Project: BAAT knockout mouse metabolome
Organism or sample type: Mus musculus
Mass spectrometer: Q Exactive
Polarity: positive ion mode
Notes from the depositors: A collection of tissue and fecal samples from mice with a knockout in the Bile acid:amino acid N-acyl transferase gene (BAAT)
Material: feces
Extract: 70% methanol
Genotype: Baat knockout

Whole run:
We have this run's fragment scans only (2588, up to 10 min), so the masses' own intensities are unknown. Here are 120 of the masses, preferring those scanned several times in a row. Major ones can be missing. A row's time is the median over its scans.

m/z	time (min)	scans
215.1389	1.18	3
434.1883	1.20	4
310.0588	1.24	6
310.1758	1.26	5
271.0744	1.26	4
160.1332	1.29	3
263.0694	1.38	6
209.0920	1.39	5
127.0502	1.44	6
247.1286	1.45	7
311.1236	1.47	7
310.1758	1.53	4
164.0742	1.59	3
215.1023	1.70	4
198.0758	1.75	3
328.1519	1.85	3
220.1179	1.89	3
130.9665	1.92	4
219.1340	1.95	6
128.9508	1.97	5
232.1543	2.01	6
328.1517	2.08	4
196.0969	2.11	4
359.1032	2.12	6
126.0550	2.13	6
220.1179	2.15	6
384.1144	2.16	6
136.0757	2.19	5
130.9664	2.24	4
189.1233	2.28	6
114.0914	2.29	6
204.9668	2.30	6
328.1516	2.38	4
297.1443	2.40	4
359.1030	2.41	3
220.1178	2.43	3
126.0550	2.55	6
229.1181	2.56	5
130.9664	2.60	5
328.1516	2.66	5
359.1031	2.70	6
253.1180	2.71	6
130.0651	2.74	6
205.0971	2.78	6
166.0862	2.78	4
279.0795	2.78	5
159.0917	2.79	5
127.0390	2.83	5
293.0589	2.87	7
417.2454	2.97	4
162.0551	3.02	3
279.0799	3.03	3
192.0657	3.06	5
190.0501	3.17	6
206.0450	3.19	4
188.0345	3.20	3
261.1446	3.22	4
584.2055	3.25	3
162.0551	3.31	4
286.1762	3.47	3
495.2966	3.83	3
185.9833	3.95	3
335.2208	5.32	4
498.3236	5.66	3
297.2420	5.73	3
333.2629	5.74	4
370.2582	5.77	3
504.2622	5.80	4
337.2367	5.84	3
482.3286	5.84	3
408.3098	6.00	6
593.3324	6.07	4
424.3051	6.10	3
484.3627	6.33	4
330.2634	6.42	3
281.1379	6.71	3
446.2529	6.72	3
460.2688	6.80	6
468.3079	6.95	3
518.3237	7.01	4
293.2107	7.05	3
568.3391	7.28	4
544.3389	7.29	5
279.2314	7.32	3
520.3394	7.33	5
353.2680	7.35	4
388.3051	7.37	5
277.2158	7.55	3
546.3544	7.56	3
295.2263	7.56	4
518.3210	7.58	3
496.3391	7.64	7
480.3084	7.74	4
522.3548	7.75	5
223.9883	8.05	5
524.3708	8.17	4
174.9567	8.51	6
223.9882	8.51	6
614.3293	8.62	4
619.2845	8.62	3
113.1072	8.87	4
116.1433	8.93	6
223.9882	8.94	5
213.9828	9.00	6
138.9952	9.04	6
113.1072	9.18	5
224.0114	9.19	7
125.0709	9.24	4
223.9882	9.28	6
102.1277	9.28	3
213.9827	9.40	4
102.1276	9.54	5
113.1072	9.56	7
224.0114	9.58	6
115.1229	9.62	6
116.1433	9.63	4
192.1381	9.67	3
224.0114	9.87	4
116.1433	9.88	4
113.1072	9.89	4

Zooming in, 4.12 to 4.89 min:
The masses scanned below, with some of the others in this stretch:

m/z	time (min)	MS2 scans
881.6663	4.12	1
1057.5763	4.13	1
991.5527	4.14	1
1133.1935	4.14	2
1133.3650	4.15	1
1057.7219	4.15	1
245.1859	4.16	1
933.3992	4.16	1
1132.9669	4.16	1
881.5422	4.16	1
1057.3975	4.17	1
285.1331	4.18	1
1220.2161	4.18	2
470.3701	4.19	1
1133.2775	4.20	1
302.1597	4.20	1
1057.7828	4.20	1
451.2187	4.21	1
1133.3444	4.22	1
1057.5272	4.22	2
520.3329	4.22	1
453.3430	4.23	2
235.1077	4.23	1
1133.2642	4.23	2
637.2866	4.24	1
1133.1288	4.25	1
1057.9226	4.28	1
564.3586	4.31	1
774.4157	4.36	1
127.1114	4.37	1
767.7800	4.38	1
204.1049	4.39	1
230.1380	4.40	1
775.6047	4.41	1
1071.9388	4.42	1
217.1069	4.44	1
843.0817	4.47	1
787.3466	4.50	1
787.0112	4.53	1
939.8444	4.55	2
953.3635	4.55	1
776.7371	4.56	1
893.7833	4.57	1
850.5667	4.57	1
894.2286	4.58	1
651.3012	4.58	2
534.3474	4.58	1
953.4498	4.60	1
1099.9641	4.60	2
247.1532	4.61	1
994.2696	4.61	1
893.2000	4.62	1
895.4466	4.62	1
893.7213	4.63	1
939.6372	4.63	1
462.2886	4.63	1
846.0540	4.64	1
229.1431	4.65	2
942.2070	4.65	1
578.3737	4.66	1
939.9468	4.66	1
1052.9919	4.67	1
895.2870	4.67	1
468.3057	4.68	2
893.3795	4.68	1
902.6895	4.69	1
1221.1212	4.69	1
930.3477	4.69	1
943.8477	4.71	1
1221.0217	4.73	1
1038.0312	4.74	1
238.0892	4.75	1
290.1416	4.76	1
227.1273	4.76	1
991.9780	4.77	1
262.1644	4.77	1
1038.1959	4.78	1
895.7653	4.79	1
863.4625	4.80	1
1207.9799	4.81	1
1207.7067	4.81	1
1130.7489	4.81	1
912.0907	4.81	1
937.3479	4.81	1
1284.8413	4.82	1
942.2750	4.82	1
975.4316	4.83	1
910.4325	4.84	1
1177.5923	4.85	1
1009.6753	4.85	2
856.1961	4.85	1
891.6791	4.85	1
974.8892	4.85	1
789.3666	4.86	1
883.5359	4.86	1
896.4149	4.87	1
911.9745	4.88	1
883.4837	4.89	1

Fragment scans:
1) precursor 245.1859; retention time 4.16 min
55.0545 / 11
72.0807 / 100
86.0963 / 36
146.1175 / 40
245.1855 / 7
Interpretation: Likely formula C12H24N2O3 ([M+H]+, ion C12H25N2O3+). (p = 1.00). Class: Carboxylic acids and derivatives.
Peak formulas, by exact mass: 55.0545 C4H7+ | 72.0807 C4H10N+ | 86.0963 C5H12N+ | 146.1175 C7H16NO2+ | 245.1855 C12H25N2O3+ precursor

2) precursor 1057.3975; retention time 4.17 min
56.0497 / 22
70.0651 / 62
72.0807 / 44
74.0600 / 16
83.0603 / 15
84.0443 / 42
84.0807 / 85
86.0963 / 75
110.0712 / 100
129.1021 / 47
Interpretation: By mass alone: 129.1021 C6H13N2O+, 110.0712 C5H8N3+, 86.0963 C5H12N+, 84.0807 C5H10N+, 84.0443 C4H6NO+, 83.0603 C4H7N2+, 74.0600 C3H8NO+, 72.0807 C4H10N+, 70.0651 C4H8N+, 56.0497 C3H6N+.

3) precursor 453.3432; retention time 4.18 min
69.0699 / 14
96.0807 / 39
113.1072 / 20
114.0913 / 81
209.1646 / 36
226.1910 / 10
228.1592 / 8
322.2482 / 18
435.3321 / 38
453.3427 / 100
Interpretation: The ion is C24H45N4O4+. (p = 0.99).
Peak formulas, by exact mass: 69.0699 C5H9+ | 96.0807 C6H10N+ | 113.1072 C6H13N2+ | 114.0913 C6H12NO+ | 209.1646 C12H21N2O+ | 226.1910 C12H24N3O+ | 228.1592 C12H22NO3+ | 322.2482 C18H32N3O2+ | 435.3321 C24H43N4O3+ | 453.3427 C24H45N4O4+ precursor

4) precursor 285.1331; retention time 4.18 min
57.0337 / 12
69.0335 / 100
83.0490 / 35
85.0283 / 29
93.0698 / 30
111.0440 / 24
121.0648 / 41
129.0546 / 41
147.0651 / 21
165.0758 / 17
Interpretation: Likely formula C14H20O6 ([M+H]+, ion C14H21O6+). (p = 0.99).
Peak formulas, by exact mass: 57.0337 C3H5O+ | 69.0335 C4H5O+ | 83.0490 C5H7O+ | 85.0283 C4H5O2+ | 93.0698 C7H9+ | 111.0440 C6H7O2+ | 121.0648 C8H9O+ | 129.0546 C6H9O3+ | 147.0651 C6H11O4+ | 165.0758 C6H13O5+
Ranked candidates for C14H20O6 [M+H]+: Cc1ccc(C2OCC(O)C(C(O)C(O)CO)O2)cc1: 0.11 | Cc1ccc(C2OC(CO)C(O)C(C(O)CO)O2)cc1: 0.09 | OCC(O)C1OCc2ccccc2COC1C(O)CO: 0.06 | not listed: 0.74

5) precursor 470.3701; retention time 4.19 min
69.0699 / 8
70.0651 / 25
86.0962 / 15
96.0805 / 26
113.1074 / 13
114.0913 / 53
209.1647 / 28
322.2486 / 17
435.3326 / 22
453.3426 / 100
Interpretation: Tentatively O=C1CCCCCNC(=O)CCCCCNC(=O)CCCCCNC(=O)CCCCCN1 (C24H44N4O4, [M+NH4]+). (p = 0.59).
Peak formulas, by exact mass: 69.0699 C5H9+ | 70.0651 C4H8N+ | 86.0962 C5H12N+ | 96.0805 C6H10N+ | 113.1074 C6H13N2+ | 114.0913 C6H12NO+ | 209.1647 C12H21N2O+ | 322.2486 C18H32N3O2+ | 435.3326 C24H43N4O3+ | 453.3426 C24H45N4O4+
Ranked candidates for C24H44N4O4 [M+NH4]+: O=C1CCCCCNC(=O)CCCCCNC(=O)CCCCCNC(=O)CCCCCN1: 0.59 | not listed: 0.41

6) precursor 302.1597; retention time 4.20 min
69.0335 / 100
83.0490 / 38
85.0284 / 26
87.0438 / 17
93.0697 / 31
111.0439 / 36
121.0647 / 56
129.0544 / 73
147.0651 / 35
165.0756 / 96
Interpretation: Comes out with scan 4, and the two masses fit one molecule, C14H20O6, as [M+H]+ there and [M+NH4]+ here. That would make the ion C14H24NO6+.
Peak formulas, by exact mass: 69.0335 C4H5O+ | 83.0490 C5H7O+ | 85.0284 C4H5O2+ | 87.0438 C4H7O2+ | 93.0697 C7H9+ | 111.0439 C6H7O2+ | 121.0647 C8H9O+ | 129.0544 C6H9O3+ | 147.0651 C6H11O4+ | 165.0756 C6H13O5+
Ranked candidates for C14H20O6 [M+NH4]+: Cc1ccc(C2OC(CO)C(O)C(C(O)CO)O2)cc1: 0.17 | Cc1ccc(C2OCC(O)C(C(O)C(O)CO)O2)cc1: 0.12 | not listed: 0.71

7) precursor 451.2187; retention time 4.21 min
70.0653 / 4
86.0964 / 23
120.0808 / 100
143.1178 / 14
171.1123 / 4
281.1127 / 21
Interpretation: Likely formula C21H30N4O7 ([M+H]+, ion C21H31N4O7+). (p = 0.99). Class: Polypeptides.
Peak formulas, by exact mass: 86.0964 C5H12N+ | 120.0808 C8H10N+ | 143.1178 C7H15N2O+ | 171.1123 C8H15N2O2+ | 281.1127 C13H17N2O5+

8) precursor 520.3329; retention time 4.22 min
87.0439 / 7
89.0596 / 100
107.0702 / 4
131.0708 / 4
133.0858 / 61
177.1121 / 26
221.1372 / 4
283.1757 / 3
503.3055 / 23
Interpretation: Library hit: undecaethylene glycol; C22H46O12; [M+NH4]+; O(CCOCCOCCOCCO)CCOCCOCCOCCOCCOCCOCCO.
Peak formulas, by exact mass: 87.0439 C4H7O2+ | 89.0596 C4H9O2+ from *CCOCCO | 131.0708 C6H11O3+ | 133.0858 C6H13O3+ from *CCOCCOCCO | 177.1121 C8H17O4+ from *CCOCCOCCOCCO | 221.1372 C10H21O5+ from *CCOCCOCCOCCOCCO | 503.3055 C22H47O12+

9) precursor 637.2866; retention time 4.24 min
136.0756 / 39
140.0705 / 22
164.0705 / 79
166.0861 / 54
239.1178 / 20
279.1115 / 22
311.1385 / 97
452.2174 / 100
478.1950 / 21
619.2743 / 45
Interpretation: Likely formula C33H40N4O9 ([M+H]+, ion C33H41N4O9+). (p = 0.93).
Peak formulas, by exact mass: 136.0756 C8H10NO+ | 140.0705 C7H10NO2+ | 164.0705 C9H10NO2+ | 166.0861 C9H12NO2+ | 239.1178 C15H15N2O+ | 279.1115 C17H15N2O2+ | 311.1385 C18H19N2O3+ | 452.2174 C25H30N3O5+ | 478.1950 C26H28N3O6+ | 619.2743 C33H39N4O8+
Ranked candidates for C33H40N4O9 [M+H]+: CC1=C(CCC(=O)O)C(=Cc2[nH]c(CC3NC(=O)C(C(O)CO)=C3C)c(C)c2CCC(=O)O)N=C1C=C1NC(=O)C(C)=C1CCO (in silico): 0.06 | Cc1c(C=O)[nH]c(Cc2[nH]c3c(c2C)C(=O)C(C(=O)O)C3c2[nH]c(CC3NC(=O)C(CO)C3C)c(C)c2CCC(=O)O)c1CCO (in silico): 0.05 | not listed: 0.89

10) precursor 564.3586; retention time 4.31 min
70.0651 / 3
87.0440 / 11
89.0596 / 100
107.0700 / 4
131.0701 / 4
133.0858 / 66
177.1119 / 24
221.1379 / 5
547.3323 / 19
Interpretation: Neutral formula C24H50O13 ([M+NH4]+); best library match dodecaethylene glycol, SMILES OCCOCCOCCOCCOCCOCCOCCOCCOCCOCCOCCOCCO.
Peak formulas, by exact mass: 87.0440 C4H7O2+ | 89.0596 C4H9O2+ from *CCOCCO | 131.0701 C6H11O3+ | 133.0858 C6H13O3+ from *CCOCCOCCO | 177.1119 C8H17O4+ from *CCOCCOCCOCCO | 221.1379 C10H21O5+ from *CCOCCOCCOCCOCCO | 547.3323 C24H51O13+

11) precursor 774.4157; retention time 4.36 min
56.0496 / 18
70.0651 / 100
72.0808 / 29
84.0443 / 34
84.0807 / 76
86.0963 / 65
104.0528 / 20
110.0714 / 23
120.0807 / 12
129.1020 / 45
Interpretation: By mass alone: 129.1020 C6H13N2O+, 120.0807 C8H10N+, 110.0714 C5H8N3+, 86.0963 C5H12N+, 84.0807 C5H10N+, 84.0443 C4H6NO+, 72.0808 C4H10N+, 70.0651 C4H8N+, 56.0496 C3H6N+.

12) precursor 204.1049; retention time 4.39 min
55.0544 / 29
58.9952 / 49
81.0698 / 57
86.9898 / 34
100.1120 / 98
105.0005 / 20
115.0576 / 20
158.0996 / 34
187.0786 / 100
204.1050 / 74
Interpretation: The ion is C9H18NO2S+. (p = 1.00). Class: Carboxylic acids and derivatives.
Peak formulas, by exact mass: 55.0544 C4H7+ | 58.9952 C2H3S+ | 81.0698 C6H9+ | 86.9898 C3H3OS+ | 100.1120 C6H14N+ | 105.0005 C3H5O2S+ | 115.0576 C6H11S+ | 158.0996 C8H16NS+ | 187.0786 C9H15O2S+ | 204.1050 C9H18NO2S+ precursor

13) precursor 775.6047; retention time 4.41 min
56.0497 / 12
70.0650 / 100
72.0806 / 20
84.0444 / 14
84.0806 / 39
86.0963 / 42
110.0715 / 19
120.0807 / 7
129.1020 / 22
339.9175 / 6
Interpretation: By mass alone: 129.1020 C6H13N2O+, 120.0807 C8H10N+, 110.0715 C5H8N3+, 86.0963 C5H12N+, 84.0806 C5H10N+, 84.0444 C4H6NO+, 72.0806 C4H10N+, 70.0650 C4H8N+, 56.0497 C3H6N+.

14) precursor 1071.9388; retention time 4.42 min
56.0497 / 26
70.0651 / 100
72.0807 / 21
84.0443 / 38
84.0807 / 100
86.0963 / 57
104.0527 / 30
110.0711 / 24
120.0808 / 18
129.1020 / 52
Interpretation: By mass alone: 129.1020 C6H13N2O+, 120.0808 C8H10N+, 110.0711 C5H8N3+, 86.0963 C5H12N+, 84.0807 C5H10N+, 84.0443 C4H6NO+, 72.0807 C4H10N+, 70.0651 C4H8N+, 56.0497 C3H6N+.

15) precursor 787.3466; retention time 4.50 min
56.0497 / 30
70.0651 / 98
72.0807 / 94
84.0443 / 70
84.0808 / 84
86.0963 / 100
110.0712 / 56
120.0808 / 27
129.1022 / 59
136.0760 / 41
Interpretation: Best ion formula, uncertain: C35H52N6NaO13+. Another ion of the same compound would help confirm this. (p = 0.64).
Peak formulas, by exact mass: 56.0497 C3H6N+ | 70.0651 C4H8N+ | 72.0807 C4H10N+ | 84.0443 C4H6NO+ | 84.0808 C5H10N+ | 86.0963 C5H12N+ | 110.0712 C5H8N3+ | 120.0808 C8H10N+ | 129.1022 C6H13N2O+ | 136.0760 C8H10NO+

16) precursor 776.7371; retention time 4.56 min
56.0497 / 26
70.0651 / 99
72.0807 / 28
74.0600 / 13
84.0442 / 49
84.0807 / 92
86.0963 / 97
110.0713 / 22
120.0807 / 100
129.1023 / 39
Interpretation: By mass alone: 129.1023 C6H13N2O+, 120.0807 C8H10N+, 110.0713 C5H8N3+, 86.0963 C5H12N+, 84.0807 C5H10N+, 84.0442 C4H6NO+, 74.0600 C3H8NO+, 72.0807 C4H10N+, 70.0651 C4H8N+, 56.0497 C3H6N+.

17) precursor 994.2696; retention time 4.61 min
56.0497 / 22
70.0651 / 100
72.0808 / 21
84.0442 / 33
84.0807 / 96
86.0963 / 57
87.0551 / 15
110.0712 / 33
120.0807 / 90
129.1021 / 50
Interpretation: By mass alone: 129.1021 C6H13N2O+, 120.0807 C8H10N+, 110.0712 C5H8N3+, 87.0551 C3H7N2O+, 86.0963 C5H12N+, 84.0807 C5H10N+, 84.0442 C4H6NO+, 72.0808 C4H10N+, 70.0651 C4H8N+, 56.0497 C3H6N+.

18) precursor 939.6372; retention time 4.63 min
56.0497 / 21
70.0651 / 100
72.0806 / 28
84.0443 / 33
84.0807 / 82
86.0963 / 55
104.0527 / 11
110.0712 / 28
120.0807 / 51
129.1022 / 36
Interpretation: By mass alone: 129.1022 C6H13N2O+, 120.0807 C8H10N+, 110.0712 C5H8N3+, 86.0963 C5H12N+, 84.0807 C5H10N+, 84.0443 C4H6NO+, 72.0806 C4H10N+, 70.0651 C4H8N+, 56.0497 C3H6N+.

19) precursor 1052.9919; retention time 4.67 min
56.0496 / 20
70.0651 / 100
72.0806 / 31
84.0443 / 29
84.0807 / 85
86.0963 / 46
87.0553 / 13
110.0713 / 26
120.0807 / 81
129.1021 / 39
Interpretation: By mass alone: 129.1021 C6H13N2O+, 120.0807 C8H10N+, 110.0713 C5H8N3+, 87.0553 C3H7N2O+, 86.0963 C5H12N+, 84.0807 C5H10N+, 84.0443 C4H6NO+, 72.0806 C4H10N+, 70.0651 C4H8N+, 56.0496 C3H6N+.

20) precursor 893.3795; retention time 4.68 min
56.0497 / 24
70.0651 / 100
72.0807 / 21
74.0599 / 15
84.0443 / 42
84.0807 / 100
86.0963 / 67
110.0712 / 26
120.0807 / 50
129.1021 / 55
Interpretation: By mass alone: 129.1021 C6H13N2O+, 120.0807 C8H10N+, 110.0712 C5H8N3+, 86.0963 C5H12N+, 84.0807 C5H10N+, 84.0443 C4H6NO+, 74.0599 C3H8NO+, 72.0807 C4H10N+, 70.0651 C4H8N+, 56.0497 C3H6N+.

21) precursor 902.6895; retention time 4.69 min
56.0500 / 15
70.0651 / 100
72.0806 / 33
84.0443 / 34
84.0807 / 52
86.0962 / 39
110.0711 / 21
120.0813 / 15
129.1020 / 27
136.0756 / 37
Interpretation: By mass alone: 136.0756 C8H10NO+, 129.1020 C6H13N2O+, 120.0813 C8H10N+, 110.0711 C5H8N3+, 86.0962 C5H12N+, 84.0807 C5H10N+, 84.0443 C4H6NO+, 72.0806 C4H10N+, 70.0651 C4H8N+, 56.0500 C3H6N+.

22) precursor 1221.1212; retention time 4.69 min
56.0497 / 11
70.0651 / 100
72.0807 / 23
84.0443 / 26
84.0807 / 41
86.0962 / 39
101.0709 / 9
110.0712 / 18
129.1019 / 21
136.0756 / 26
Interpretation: By mass alone: 136.0756 C8H10NO+, 129.1019 C6H13N2O+, 110.0712 C5H8N3+, 101.0709 C4H9N2O+, 86.0962 C5H12N+, 84.0807 C5H10N+, 84.0443 C4H6NO+, 72.0807 C4H10N+, 70.0651 C4H8N+, 56.0497 C3H6N+.

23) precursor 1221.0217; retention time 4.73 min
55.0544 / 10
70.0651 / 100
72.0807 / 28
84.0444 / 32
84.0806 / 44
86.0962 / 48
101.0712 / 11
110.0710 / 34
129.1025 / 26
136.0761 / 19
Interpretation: By mass alone: 136.0761 C8H10NO+, 129.1025 C6H13N2O+, 110.0710 C5H8N3+, 101.0712 C4H9N2O+, 86.0962 C5H12N+, 84.0806 C5H10N+, 84.0444 C4H6NO+, 72.0807 C4H10N+, 70.0651 C4H8N+, 55.0544 C4H7+.

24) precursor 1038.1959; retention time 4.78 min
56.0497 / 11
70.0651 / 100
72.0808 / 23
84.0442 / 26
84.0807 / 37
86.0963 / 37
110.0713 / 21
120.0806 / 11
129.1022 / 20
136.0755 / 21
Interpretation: By mass alone: 136.0755 C8H10NO+, 129.1022 C6H13N2O+, 120.0806 C8H10N+, 110.0713 C5H8N3+, 86.0963 C5H12N+, 84.0807 C5H10N+, 84.0442 C4H6NO+, 72.0808 C4H10N+, 70.0651 C4H8N+, 56.0497 C3H6N+.

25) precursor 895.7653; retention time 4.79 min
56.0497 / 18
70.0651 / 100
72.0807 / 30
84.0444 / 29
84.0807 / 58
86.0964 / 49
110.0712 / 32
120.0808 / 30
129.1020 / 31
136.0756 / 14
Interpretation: By mass alone: 136.0756 C8H10NO+, 129.1020 C6H13N2O+, 120.0808 C8H10N+, 110.0712 C5H8N3+, 86.0964 C5H12N+, 84.0807 C5H10N+, 84.0444 C4H6NO+, 72.0807 C4H10N+, 70.0651 C4H8N+, 56.0497 C3H6N+.

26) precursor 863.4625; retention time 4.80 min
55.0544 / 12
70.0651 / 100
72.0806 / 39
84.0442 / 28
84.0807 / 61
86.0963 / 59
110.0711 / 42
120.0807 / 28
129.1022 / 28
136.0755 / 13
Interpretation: By mass alone: 136.0755 C8H10NO+, 129.1022 C6H13N2O+, 120.0807 C8H10N+, 110.0711 C5H8N3+, 86.0963 C5H12N+, 84.0807 C5H10N+, 84.0442 C4H6NO+, 72.0806 C4H10N+, 70.0651 C4H8N+, 55.0544 C4H7+.

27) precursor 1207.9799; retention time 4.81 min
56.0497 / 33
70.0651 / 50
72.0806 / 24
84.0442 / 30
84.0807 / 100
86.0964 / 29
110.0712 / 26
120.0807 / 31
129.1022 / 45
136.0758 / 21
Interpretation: By mass alone: 136.0758 C8H10NO+, 129.1022 C6H13N2O+, 120.0807 C8H10N+, 110.0712 C5H8N3+, 86.0964 C5H12N+, 84.0807 C5H10N+, 84.0442 C4H6NO+, 72.0806 C4H10N+, 70.0651 C4H8N+, 56.0497 C3H6N+.

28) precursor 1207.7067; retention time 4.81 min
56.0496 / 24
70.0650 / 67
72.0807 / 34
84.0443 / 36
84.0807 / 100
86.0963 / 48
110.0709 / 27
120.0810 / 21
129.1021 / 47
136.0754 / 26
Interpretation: By mass alone: 136.0754 C8H10NO+, 129.1021 C6H13N2O+, 120.0810 C8H10N+, 110.0709 C5H8N3+, 86.0963 C5H12N+, 84.0807 C5H10N+, 84.0443 C4H6NO+, 72.0807 C4H10N+, 70.0650 C4H8N+, 56.0496 C3H6N+.

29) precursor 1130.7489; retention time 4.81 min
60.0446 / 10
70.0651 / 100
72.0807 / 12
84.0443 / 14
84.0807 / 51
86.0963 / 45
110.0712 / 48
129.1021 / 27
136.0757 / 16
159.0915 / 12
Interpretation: By mass alone: 159.0915 C10H11N2+, 136.0757 C8H10NO+, 129.1021 C6H13N2O+, 110.0712 C5H8N3+, 86.0963 C5H12N+, 84.0807 C5H10N+, 84.0443 C4H6NO+, 72.0807 C4H10N+, 70.0651 C4H8N+, 60.0446 C2H6NO+.

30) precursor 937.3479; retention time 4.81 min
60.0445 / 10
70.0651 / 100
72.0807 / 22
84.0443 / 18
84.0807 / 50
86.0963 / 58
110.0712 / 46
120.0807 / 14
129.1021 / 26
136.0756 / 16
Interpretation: By mass alone: 136.0756 C8H10NO+, 129.1021 C6H13N2O+, 120.0807 C8H10N+, 110.0712 C5H8N3+, 86.0963 C5H12N+, 84.0807 C5H10N+, 84.0443 C4H6NO+, 72.0807 C4H10N+, 70.0651 C4H8N+, 60.0445 C2H6NO+.

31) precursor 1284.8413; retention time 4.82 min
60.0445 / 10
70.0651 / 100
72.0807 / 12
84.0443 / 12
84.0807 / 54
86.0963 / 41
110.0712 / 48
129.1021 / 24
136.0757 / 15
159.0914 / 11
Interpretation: By mass alone: 159.0914 C10H11N2+, 136.0757 C8H10NO+, 129.1021 C6H13N2O+, 110.0712 C5H8N3+, 86.0963 C5H12N+, 84.0807 C5H10N+, 84.0443 C4H6NO+, 72.0807 C4H10N+, 70.0651 C4H8N+, 60.0445 C2H6NO+.

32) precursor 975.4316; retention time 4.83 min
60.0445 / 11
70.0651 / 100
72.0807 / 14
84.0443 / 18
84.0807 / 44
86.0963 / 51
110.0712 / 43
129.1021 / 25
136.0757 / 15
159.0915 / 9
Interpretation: By mass alone: 159.0915 C10H11N2+, 136.0757 C8H10NO+, 129.1021 C6H13N2O+, 110.0712 C5H8N3+, 86.0963 C5H12N+, 84.0807 C5H10N+, 84.0443 C4H6NO+, 72.0807 C4H10N+, 70.0651 C4H8N+, 60.0445 C2H6NO+.

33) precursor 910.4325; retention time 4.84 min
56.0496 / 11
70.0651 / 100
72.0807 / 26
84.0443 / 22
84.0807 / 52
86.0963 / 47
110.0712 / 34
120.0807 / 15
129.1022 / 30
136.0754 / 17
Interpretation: By mass alone: 136.0754 C8H10NO+, 129.1022 C6H13N2O+, 120.0807 C8H10N+, 110.0712 C5H8N3+, 86.0963 C5H12N+, 84.0807 C5H10N+, 84.0443 C4H6NO+, 72.0807 C4H10N+, 70.0651 C4H8N+, 56.0496 C3H6N+.

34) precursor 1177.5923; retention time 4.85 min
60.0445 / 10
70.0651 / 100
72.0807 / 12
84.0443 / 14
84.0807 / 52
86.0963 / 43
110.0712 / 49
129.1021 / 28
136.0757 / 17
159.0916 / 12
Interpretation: Tentatively C=CC1=C(C)C(CC2=NC(=Cc3[nH]c(CC4NC(=O)C(C)=C4CC)c(C)c3CCC(=O)O)C(CCC(=O)O)=C2C)NC1=O (C33H40N4O6, [2M+H]+). Another ion of the same compound would help confirm this. (p = 0.57).
Peak formulas, by exact mass: 60.0445 C2H6NO+ | 70.0651 C4H8N+ | 72.0807 C4H10N+ | 84.0443 C4H6NO+ | 84.0807 C5H10N+ | 86.0963 C5H12N+ | 110.0712 C5H8N3+ | 129.1021 C6H13N2O+ | 136.0757 C8H10NO+ | 159.0916 C10H11N2+

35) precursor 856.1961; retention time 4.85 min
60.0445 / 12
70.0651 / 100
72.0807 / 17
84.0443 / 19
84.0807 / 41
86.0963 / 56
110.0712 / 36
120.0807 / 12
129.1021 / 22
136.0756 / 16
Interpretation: By mass alone: 136.0756 C8H10NO+, 129.1021 C6H13N2O+, 120.0807 C8H10N+, 110.0712 C5H8N3+, 86.0963 C5H12N+, 84.0807 C5H10N+, 84.0443 C4H6NO+, 72.0807 C4H10N+, 70.0651 C4H8N+, 60.0445 C2H6NO+.

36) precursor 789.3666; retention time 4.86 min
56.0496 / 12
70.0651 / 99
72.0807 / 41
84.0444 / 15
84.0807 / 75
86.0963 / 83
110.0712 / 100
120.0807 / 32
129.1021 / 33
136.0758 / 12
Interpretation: By mass alone: 136.0758 C8H10NO+, 129.1021 C6H13N2O+, 120.0807 C8H10N+, 110.0712 C5H8N3+, 86.0963 C5H12N+, 84.0807 C5H10N+, 84.0444 C4H6NO+, 72.0807 C4H10N+, 70.0651 C4H8N+, 56.0496 C3H6N+.

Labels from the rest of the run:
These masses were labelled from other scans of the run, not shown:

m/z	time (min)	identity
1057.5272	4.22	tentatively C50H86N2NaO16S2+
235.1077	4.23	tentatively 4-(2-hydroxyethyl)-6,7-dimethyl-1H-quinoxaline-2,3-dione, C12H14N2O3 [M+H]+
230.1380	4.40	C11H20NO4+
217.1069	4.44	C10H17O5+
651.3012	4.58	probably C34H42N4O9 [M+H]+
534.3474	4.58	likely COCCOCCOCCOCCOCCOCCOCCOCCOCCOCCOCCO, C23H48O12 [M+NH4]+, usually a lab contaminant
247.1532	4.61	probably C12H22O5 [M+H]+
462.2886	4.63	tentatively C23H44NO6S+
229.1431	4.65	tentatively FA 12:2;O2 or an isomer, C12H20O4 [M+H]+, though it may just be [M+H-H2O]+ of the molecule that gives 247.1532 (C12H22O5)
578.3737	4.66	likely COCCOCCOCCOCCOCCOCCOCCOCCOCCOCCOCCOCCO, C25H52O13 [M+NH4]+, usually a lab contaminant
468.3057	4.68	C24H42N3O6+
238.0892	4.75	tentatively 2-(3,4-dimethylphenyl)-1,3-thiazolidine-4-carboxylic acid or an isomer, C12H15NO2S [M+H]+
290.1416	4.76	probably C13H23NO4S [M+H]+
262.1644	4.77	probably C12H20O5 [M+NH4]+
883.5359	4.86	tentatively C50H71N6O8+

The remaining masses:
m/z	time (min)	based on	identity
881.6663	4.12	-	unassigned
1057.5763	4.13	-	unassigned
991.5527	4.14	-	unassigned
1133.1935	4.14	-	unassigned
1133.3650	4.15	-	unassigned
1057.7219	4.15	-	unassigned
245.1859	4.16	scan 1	probably C12H24N2O3 [M+H]+
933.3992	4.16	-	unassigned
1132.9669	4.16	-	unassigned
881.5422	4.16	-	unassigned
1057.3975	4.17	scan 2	unassigned
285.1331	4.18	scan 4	probably C14H20O6 [M+H]+
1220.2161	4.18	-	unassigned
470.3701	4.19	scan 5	tentatively O=C1CCCCCNC(=O)CCCCCNC(=O)CCCCCNC(=O)CCCCCN1, C24H44N4O4 [M+NH4]+, usually a lab contaminant
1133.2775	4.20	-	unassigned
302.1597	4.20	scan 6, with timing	probably [M+NH4]+ of the molecule that gives 285.1331 (C14H20O6)
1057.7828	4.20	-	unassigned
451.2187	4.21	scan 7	probably C21H30N4O7 [M+H]+
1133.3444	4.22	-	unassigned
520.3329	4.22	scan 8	putatively undecaethylene glycol, C22H46O12 [M+NH4]+, usually a lab contaminant
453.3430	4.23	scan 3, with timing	probably [M+H]+ of the molecule that gives 470.3701 (tentatively O=C1CCCCCNC(=O)CCCCCNC(=O)CCCCCNC(=O)CCCCCN1), usually a lab contaminant
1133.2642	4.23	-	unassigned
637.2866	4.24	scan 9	probably C33H40N4O9 [M+H]+
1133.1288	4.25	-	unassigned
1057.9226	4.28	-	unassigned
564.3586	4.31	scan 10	putatively dodecaethylene glycol, C24H50O13 [M+NH4]+, usually a lab contaminant
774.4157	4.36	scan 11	unassigned
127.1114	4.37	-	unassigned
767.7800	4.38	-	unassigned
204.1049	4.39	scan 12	C9H18NO2S+
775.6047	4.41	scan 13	unassigned
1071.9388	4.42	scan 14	unassigned
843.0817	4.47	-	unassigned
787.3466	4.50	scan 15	tentatively C35H52N6NaO13+
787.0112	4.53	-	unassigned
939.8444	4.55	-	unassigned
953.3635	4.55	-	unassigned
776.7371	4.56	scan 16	unassigned
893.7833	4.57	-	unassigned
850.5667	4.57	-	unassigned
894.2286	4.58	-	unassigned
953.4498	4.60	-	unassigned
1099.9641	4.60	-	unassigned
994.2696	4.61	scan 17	unassigned
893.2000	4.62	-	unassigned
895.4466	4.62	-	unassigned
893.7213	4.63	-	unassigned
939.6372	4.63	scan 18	unassigned
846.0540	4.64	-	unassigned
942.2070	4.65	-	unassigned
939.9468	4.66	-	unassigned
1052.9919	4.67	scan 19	unassigned
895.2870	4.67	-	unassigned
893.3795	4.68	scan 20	unassigned
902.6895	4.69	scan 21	unassigned
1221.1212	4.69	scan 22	unassigned
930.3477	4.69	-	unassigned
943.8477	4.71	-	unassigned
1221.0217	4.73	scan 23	unassigned
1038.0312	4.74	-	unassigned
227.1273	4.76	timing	probably [M+H-H2O]+ of the molecule that gives 262.1644 (C12H20O5)
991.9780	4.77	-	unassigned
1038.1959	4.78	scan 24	unassigned
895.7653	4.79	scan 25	unassigned
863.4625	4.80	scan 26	unassigned
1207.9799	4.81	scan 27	unassigned
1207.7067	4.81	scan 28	unassigned
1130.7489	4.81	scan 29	unassigned
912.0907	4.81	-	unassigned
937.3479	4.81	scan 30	unassigned
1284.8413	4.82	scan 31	unassigned
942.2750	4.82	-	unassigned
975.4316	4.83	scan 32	unassigned
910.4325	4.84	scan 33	unassigned
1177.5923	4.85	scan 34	tentatively C=CC1=C(C)C(CC2=NC(=Cc3[nH]c(CC4NC(=O)C(C)=C4CC)c(C)c3CCC(=O)O)C(CCC(=O)O)=C2C)NC1=O, C33H40N4O6 [2M+H]+
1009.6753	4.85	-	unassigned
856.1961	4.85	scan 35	unassigned
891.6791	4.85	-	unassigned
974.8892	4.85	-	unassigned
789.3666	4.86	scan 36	unassigned
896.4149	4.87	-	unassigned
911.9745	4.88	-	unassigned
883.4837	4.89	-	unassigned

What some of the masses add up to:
- At 4.18 min, 2 masses probably come from one molecule, C14H20O6: 285.1331 [M+H]+ and 302.1597 [M+NH4]+.
- At 4.19 min, 2 masses probably come from one molecule, tentatively O=C1CCCCCNC(=O)CCCCCNC(=O)CCCCCNC(=O)CCCCCN1 (C24H44N4O4), usually a lab contaminant: 470.3701 [M+NH4]+ and 453.3430 [M+H]+.
- At 4.77 min, 2 masses probably come from one molecule, C12H20O5: 262.1644 [M+NH4]+ and 227.1273 [M+H-H2O]+.